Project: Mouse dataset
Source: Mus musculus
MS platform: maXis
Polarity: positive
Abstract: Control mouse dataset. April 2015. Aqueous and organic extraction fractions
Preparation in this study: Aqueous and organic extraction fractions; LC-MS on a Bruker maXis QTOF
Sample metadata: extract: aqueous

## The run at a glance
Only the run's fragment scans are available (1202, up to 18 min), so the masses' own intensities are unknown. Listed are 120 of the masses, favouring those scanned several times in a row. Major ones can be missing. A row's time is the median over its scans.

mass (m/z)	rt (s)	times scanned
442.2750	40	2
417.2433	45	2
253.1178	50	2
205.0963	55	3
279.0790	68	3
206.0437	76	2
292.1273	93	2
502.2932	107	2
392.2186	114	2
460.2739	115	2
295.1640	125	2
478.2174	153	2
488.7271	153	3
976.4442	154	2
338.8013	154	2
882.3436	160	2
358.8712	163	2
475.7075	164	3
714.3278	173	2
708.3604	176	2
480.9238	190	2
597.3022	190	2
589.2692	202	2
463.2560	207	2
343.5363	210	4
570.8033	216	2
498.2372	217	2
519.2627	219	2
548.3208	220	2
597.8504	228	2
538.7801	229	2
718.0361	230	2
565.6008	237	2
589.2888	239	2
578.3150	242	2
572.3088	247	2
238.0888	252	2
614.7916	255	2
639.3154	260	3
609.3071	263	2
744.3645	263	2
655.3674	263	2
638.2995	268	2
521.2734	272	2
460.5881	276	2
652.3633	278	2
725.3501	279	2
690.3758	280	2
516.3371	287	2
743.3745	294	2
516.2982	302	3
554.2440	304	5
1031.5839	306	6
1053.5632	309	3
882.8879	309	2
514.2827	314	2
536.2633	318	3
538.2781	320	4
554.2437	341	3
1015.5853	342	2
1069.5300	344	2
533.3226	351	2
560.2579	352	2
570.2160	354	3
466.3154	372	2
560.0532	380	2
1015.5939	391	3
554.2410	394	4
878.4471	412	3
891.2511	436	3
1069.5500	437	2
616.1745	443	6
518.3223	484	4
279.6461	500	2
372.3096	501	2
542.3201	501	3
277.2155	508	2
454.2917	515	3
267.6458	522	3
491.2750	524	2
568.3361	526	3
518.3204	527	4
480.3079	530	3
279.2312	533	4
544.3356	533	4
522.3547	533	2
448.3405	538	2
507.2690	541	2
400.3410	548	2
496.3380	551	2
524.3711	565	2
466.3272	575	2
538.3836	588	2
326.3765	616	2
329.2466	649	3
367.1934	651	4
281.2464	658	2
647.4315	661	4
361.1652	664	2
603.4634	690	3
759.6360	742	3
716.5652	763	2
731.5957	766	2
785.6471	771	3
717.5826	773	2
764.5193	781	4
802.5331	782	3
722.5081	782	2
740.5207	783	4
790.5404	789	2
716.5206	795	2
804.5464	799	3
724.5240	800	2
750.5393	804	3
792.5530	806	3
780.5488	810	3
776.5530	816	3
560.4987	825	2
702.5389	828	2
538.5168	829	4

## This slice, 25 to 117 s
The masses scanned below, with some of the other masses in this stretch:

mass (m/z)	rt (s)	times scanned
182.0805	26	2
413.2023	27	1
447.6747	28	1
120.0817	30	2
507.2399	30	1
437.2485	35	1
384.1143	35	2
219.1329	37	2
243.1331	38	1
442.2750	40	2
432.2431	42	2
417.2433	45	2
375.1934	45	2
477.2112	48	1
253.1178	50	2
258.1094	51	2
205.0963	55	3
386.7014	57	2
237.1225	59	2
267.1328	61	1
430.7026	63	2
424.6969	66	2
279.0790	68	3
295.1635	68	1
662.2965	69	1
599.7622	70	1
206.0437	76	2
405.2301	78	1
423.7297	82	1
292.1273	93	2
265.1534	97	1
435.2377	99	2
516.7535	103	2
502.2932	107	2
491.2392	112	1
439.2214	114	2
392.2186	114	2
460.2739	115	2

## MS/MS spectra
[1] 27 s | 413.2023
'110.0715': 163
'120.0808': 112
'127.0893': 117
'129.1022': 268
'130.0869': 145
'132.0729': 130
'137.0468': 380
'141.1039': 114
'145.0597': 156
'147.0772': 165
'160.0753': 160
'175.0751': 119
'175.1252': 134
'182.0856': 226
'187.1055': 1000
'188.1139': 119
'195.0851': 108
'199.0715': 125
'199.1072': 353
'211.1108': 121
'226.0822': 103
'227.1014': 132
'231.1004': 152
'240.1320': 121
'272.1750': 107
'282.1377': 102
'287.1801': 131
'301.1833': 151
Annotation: Low-mass fragments fit 130.0869 C6H12NO2+.

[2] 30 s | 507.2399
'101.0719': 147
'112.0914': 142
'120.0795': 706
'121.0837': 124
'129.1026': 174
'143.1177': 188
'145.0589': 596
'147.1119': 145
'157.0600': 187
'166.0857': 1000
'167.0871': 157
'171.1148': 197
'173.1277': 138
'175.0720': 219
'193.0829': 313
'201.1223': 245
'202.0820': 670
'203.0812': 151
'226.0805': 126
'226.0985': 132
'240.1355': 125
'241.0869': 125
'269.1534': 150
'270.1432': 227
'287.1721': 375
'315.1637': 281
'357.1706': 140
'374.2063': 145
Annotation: Low-mass fragments fit 145.0589 C5H9N2O3+, 101.0719 C4H9N2O+.

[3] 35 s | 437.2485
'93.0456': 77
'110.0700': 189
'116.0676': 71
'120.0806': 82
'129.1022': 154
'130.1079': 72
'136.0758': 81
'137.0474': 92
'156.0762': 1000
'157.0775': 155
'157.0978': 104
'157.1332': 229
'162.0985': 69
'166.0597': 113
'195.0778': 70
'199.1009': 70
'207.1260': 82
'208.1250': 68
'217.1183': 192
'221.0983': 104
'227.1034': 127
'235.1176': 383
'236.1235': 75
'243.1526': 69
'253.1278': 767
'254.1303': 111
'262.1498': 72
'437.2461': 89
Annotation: Likely formula C20H32N6O5 ([M+H]+, ion C20H33N6O5+). This scan alone may not settle the call.
Assigned peaks:
- 93.0456: C5H5N2+
- 110.0700: C5H8N3+
- 136.0758: C8H10NO+
- 156.0762: C6H10N3O2+
- 157.0978: C7H13N2O2+
- 157.1332: C8H17N2O+
- 166.0597: C7H8N3O2+
- 235.1176: C11H15N4O2+
- 253.1278: C11H17N4O3+ loss of C9H16N2O2
- 262.1498: C9H20N5O4+ loss of C11H13NO
- 437.2461: C20H33N6O5+ (precursor)
Chance of each structure for C20H32N6O5 [M+H]+:
- 0.09 CCC(C)C(NC(=O)C(C)N)C(=O)N1CCCC1C(=O)NC(Cc1cnc[nH]1)C(=O)O (in silico)
- 0.06 CC(C)CC(NC(=O)C(C)N)C(=O)N1CCCC1C(=O)NC(Cc1cnc[nH]1)C(=O)O (in silico)
- 0.85 other

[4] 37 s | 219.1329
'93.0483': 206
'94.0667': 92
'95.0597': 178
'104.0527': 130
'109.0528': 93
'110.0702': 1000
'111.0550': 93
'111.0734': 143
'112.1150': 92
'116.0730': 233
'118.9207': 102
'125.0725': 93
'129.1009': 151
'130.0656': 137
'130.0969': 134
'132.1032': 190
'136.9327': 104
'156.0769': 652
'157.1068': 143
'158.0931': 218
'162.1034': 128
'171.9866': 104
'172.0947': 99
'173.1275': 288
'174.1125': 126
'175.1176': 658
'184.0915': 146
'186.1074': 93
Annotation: Ion formula probably C9H19N2O4+. This scan alone may not settle the call. Some main peaks are unassigned, so the spectrum may be mixed.

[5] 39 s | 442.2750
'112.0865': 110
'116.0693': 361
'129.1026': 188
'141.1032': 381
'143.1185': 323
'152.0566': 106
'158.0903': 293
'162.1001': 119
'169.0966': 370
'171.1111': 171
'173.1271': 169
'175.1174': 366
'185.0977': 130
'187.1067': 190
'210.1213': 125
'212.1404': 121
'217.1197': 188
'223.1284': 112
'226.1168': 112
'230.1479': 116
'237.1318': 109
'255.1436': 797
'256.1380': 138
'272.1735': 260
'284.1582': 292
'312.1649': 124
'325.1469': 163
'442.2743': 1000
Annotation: Low-mass fragments fit 143.1185 C7H15N2O+, 116.0693 C5H10NO2+.

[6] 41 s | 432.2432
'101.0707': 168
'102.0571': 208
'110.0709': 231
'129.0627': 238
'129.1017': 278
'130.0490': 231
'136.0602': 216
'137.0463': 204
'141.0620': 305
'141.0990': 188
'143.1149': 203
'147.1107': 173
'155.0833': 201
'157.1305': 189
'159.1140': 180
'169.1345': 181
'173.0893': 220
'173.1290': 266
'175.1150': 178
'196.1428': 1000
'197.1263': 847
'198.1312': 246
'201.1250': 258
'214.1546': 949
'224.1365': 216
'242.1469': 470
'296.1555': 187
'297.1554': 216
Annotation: Likely formula C18H33N5O7 ([M+H]+, ion C18H34N5O7+). This scan alone may not settle the call.
Assigned peaks:
- 101.0707: C4H9N2O+
- 110.0709: C5H8N3+
- 130.0490: C5H8NO3+
- 137.0463: C5H5N4O+
- 173.1290: C8H17N2O2+
- 196.1428: C10H18N3O+
- 214.1546: C10H20N3O2+
- 296.1555: C9H22N5O6+ loss of C9H12O
- 297.1554: C13H21N4O4+ loss of C5H13NO3
Chance of each structure for C18H33N5O7 [M+H]+:
- 0.10 CC(C)CC(NC(=O)C(N)CCC(N)=O)C(=O)NC(C)C(=O)NC(C(=O)O)C(C)O (in silico)
- 0.05 CCC(C)C(NC(=O)C(N)CCC(N)=O)C(=O)NC(C)C(=O)NC(C(=O)O)C(C)O (in silico)
- 0.85 other

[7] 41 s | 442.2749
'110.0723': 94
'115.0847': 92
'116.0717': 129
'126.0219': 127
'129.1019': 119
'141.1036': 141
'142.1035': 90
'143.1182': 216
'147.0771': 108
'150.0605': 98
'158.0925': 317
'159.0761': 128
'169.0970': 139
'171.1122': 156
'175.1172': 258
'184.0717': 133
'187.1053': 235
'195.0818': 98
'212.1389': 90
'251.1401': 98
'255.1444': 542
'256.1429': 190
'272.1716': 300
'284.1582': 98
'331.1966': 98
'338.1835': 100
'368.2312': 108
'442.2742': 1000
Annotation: Low-mass fragments fit 116.0717 C5H10NO2+, 115.0847 C5H11N2O+.

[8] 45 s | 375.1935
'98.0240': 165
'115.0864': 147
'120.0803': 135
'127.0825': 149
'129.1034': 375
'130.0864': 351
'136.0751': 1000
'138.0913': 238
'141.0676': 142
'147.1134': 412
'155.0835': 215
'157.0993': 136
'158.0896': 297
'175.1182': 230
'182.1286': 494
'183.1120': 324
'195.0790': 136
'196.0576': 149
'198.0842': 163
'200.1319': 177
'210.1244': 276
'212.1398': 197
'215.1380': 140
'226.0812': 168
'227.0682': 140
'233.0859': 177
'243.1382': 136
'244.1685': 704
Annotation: Low-mass fragments fit 115.0864 C5H11N2O+, 98.0240 C4H4NO2+.

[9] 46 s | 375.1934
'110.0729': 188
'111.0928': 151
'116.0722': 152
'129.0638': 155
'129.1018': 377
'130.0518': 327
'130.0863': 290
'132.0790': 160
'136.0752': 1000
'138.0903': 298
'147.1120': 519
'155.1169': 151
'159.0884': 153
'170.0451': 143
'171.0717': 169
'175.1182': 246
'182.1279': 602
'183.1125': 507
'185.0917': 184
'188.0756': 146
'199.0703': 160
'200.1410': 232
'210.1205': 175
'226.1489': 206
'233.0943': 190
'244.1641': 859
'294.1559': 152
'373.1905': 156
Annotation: Ranked ion formulas (unconfirmed): C17H31N2O5S+ 0.14. Low-mass fragments fit 111.0928 C6H11N2+.

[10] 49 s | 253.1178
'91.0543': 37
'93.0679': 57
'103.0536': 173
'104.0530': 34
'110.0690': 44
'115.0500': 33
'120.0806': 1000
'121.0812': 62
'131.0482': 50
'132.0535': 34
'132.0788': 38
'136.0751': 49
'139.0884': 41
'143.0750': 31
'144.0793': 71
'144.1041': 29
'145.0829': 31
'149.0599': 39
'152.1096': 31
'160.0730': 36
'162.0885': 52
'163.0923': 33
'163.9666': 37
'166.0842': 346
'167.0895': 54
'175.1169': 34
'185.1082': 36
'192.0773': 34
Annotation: Tentatively Ser-phe, NC(CO)C(=O)NC(Cc1ccccc1)C(=O)O or a related isomer (C12H16N2O4, [M+H]+). Class: Carboxylic acids and derivatives.
Assigned peaks:
- 93.0679: C7H9+ loss of C5H8N2O4
- 103.0536: C8H7+ loss of C4H10N2O4
- 131.0482: C9H7O+ loss of C3H10N2O3
- 136.0751: C8H10NO+ loss of C4H7NO3
- 144.0793: C10H10N+ loss of C2H7NO4
- 166.0842: C9H12NO2+ loss of C3H5NO2

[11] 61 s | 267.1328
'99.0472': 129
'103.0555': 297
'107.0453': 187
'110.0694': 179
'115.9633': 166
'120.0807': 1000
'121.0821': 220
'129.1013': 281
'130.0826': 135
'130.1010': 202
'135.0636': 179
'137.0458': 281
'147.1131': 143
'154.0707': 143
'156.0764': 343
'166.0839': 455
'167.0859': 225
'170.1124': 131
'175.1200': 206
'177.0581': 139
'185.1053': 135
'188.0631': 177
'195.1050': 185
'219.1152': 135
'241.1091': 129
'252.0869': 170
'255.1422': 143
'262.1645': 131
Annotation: Ion formula probably C13H19N2O4+. This scan alone may not settle the call. Some main peaks are unassigned, so the spectrum may be mixed.

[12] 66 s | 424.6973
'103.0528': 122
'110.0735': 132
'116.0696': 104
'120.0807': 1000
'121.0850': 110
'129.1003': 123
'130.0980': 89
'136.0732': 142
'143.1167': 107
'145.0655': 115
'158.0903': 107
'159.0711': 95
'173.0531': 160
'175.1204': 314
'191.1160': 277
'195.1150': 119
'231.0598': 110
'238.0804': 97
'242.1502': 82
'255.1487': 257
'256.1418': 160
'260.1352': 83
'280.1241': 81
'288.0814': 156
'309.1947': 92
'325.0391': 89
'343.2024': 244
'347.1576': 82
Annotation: Low-mass fragments fit 116.0696 C5H10NO2+.

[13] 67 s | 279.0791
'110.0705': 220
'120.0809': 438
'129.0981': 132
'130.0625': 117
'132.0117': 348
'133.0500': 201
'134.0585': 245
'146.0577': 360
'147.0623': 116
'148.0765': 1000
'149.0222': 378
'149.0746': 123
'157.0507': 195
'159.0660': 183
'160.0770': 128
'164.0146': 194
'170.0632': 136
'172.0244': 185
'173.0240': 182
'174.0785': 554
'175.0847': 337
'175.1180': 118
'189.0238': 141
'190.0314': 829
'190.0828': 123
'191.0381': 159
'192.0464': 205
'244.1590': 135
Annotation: Likely formula C13H14N2O3S ([M+H]+, ion C13H15N2O3S+).
Assigned peaks:
- 132.0117: C4H6NO2S+ loss of C9H9NO
- 134.0585: C8H8NO+ loss of C5H7NO2S
- 148.0765: C9H10NO+ loss of C4H5NO2S
- 149.0222: C8H5O3+ loss of C5H10N2S
- 164.0146: C8H6NOS+ loss of C5H9NO2
- 170.0632: C8H12NOS+ loss of C5H3NO2
- 175.0847: C10H11N2O+ loss of C3H4O2S
- 190.0314: C10H8NOS+ loss of C3H7NO2
- 192.0464: C10H10NOS+ loss of C3H5NO2
Chance of each structure for C13H14N2O3S [M+H]+:
- 0.54 O=C(O)C1CSC(Cc2c[nH]c3ccc(O)cc23)N1
- 0.46 other

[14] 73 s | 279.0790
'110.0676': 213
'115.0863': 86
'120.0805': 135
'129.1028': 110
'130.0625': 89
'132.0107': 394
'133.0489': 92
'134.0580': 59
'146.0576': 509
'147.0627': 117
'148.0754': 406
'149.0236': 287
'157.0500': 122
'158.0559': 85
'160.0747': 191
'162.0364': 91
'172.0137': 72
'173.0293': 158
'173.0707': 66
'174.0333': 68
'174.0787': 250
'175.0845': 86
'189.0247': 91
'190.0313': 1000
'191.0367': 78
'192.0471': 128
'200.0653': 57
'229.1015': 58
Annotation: [M+H]+ of C13H14N2O3S, probably O=C(O)C1CSC(Cc2c[nH]c3ccc(O)cc23)N1.
Assigned peaks:
- 115.0863: C5H11N2O+ loss of C8H4O2S
- 132.0107: C4H6NO2S+ from *C1NC(C(=O)O)CS1
- 134.0580: C8H8NO+ from *c1c[nH]c2ccc(O)cc12
- 148.0754: C9H10NO+ from *Cc1c[nH]c2ccc(O)cc12
- 149.0236: C8H5O3+ loss of C5H10N2S
- 160.0747: C10H10NO+ loss of C3H5NO2S
- 162.0364: C9H8NS+ loss of C4H7NO3
- 173.0707: C10H9N2O+ loss of C3H6O2S
- 190.0313: C10H8NOS+ loss of C3H7NO2
- 192.0471: C10H10NOS+ loss of C3H5NO2
Chance of each structure for C13H14N2O3S [M+H]+:
- 0.70 O=C(O)C1CSC(Cc2c[nH]c3ccc(O)cc23)N1
- 0.30 other

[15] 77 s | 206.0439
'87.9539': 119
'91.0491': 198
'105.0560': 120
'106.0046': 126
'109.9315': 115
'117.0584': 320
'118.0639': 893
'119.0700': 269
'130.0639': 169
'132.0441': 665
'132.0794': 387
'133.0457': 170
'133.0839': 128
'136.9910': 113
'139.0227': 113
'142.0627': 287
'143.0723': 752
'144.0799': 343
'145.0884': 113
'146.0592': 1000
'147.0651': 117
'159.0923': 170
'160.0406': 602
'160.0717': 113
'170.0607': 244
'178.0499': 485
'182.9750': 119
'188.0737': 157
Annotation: Likely formula C10H7NO4 ([M+H]+, ion C10H8NO4+). Some main peaks are unassigned, so the spectrum may be mixed.

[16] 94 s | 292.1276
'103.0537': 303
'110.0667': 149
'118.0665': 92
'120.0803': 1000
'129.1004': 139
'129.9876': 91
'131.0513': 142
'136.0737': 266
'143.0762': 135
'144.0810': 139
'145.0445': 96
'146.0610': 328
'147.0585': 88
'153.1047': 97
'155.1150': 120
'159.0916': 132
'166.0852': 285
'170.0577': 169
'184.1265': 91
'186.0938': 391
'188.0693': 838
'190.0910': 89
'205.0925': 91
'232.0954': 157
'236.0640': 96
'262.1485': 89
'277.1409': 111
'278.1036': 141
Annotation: Likely formula C14H17N3O4 ([M+H]+, ion C14H18N3O4+). This scan alone may not settle the call.
Assigned peaks:
- 103.0537: C8H7+ loss of C6H11N3O4
- 136.0737: C8H10NO+ loss of C6H8N2O3
- 144.0810: C10H10N+ loss of C4H8N2O4
- 159.0916: C10H11N2+ loss of C4H7NO4
- 166.0852: C9H12NO2+ loss of C5H6N2O2
- 188.0693: C11H10NO2+ loss of C3H8N2O2
- 232.0954: C13H14NO3+ loss of CH4N2O
- 236.0640: C10H10N3O4+ loss of C4H8
Chance of each structure:
- 0.15 NC(CO)C(=O)NC(Cc1c[nH]c2ccccc12)C(=O)O as [M+H]+
- 0.04 2-(ethenoxycarbonylamino)-3-(1H-indol-3-yl)propanoic acid, C=COC(=O)NC(Cc1c[nH]c2ccccc12)C(=O)O as [M+NH4]+
- 0.81 other

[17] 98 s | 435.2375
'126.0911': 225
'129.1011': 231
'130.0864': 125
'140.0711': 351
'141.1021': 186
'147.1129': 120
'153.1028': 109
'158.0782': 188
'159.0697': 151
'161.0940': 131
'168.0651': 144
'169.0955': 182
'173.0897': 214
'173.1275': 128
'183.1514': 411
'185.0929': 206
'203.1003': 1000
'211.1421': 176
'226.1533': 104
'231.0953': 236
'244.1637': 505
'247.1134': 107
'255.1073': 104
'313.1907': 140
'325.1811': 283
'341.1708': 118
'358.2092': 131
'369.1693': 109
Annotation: Likely magnesium adduct ion: MgC15H38N3O8Na+.

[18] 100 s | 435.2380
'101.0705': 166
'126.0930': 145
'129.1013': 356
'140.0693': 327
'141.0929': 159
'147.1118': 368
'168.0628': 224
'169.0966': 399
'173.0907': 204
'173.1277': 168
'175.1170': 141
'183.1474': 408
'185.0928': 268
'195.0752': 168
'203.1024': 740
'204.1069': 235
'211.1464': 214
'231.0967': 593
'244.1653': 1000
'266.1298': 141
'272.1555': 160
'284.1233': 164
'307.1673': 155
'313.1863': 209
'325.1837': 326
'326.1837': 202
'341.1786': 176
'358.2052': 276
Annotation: Likely magnesium adduct ion: MgC15H38N3O8Na+.

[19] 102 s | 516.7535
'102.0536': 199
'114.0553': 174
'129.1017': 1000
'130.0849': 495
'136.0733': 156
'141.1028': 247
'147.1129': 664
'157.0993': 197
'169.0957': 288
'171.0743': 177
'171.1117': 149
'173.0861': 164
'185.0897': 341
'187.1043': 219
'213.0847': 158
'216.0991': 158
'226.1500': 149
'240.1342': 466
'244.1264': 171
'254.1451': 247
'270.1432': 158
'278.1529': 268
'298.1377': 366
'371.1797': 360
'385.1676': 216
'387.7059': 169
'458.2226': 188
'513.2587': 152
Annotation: Low-mass fragments fit 141.1028 C7H13N2O+, 114.0553 C5H8NO2+, 102.0536 C4H8NO2+.

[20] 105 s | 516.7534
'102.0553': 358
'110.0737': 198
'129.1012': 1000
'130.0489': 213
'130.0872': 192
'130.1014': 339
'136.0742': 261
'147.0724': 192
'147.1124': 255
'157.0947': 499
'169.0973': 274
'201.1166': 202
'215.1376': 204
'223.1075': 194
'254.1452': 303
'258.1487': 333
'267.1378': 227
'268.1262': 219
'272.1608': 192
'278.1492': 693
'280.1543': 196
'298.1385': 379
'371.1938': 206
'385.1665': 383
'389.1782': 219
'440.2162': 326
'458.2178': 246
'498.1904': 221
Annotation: Low-mass fragments fit 130.0872 C6H12NO2+, 102.0553 C4H8NO2+.

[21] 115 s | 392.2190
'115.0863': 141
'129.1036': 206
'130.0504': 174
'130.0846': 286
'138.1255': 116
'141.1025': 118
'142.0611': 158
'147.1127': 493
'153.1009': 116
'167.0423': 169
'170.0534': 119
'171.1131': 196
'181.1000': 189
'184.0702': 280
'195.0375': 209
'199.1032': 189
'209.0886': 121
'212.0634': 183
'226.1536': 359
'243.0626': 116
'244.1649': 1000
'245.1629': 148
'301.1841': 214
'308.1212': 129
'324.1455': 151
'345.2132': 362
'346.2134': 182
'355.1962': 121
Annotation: Mass differences fit CH2O2 to 346.2134. Low-mass fragments fit 115.0863 C5H11N2O+.

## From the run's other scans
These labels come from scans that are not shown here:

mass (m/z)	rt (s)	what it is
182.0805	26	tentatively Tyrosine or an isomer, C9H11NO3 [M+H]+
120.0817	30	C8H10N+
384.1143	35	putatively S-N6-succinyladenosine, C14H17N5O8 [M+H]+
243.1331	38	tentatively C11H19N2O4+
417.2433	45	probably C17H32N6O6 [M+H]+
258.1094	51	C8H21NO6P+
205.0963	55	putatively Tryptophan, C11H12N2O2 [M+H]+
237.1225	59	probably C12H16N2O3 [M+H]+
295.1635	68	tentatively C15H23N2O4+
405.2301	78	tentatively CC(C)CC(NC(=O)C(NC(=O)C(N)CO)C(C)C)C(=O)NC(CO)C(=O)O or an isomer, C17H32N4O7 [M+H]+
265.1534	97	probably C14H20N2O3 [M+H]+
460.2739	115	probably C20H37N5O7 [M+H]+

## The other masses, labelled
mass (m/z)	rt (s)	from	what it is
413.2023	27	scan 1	not assigned
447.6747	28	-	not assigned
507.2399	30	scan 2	not assigned
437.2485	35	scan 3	probably C20H32N6O5 [M+H]+
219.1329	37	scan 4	tentatively C9H19N2O4+ (the spectrum may be mixed)
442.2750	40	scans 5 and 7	not assigned
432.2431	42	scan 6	probably C18H33N5O7 [M+H]+
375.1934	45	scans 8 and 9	not assigned
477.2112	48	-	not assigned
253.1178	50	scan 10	tentatively Ser-phe or an isomer, C12H16N2O4 [M+H]+
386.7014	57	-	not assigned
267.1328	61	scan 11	tentatively C13H19N2O4+ (the spectrum may be mixed)
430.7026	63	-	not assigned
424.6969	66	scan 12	not assigned
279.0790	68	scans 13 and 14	likely O=C(O)C1CSC(Cc2c[nH]c3ccc(O)cc23)N1, C13H14N2O3S [M+H]+
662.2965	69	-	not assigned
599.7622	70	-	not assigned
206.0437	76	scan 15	probably C10H7NO4 [M+H]+ (the spectrum may be mixed)
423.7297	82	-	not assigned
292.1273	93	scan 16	probably C14H17N3O4 [M+H]+
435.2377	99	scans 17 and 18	probably a magnesium adduct ion
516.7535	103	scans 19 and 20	not assigned
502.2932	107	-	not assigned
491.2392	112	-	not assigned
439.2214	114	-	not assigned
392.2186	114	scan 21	not assigned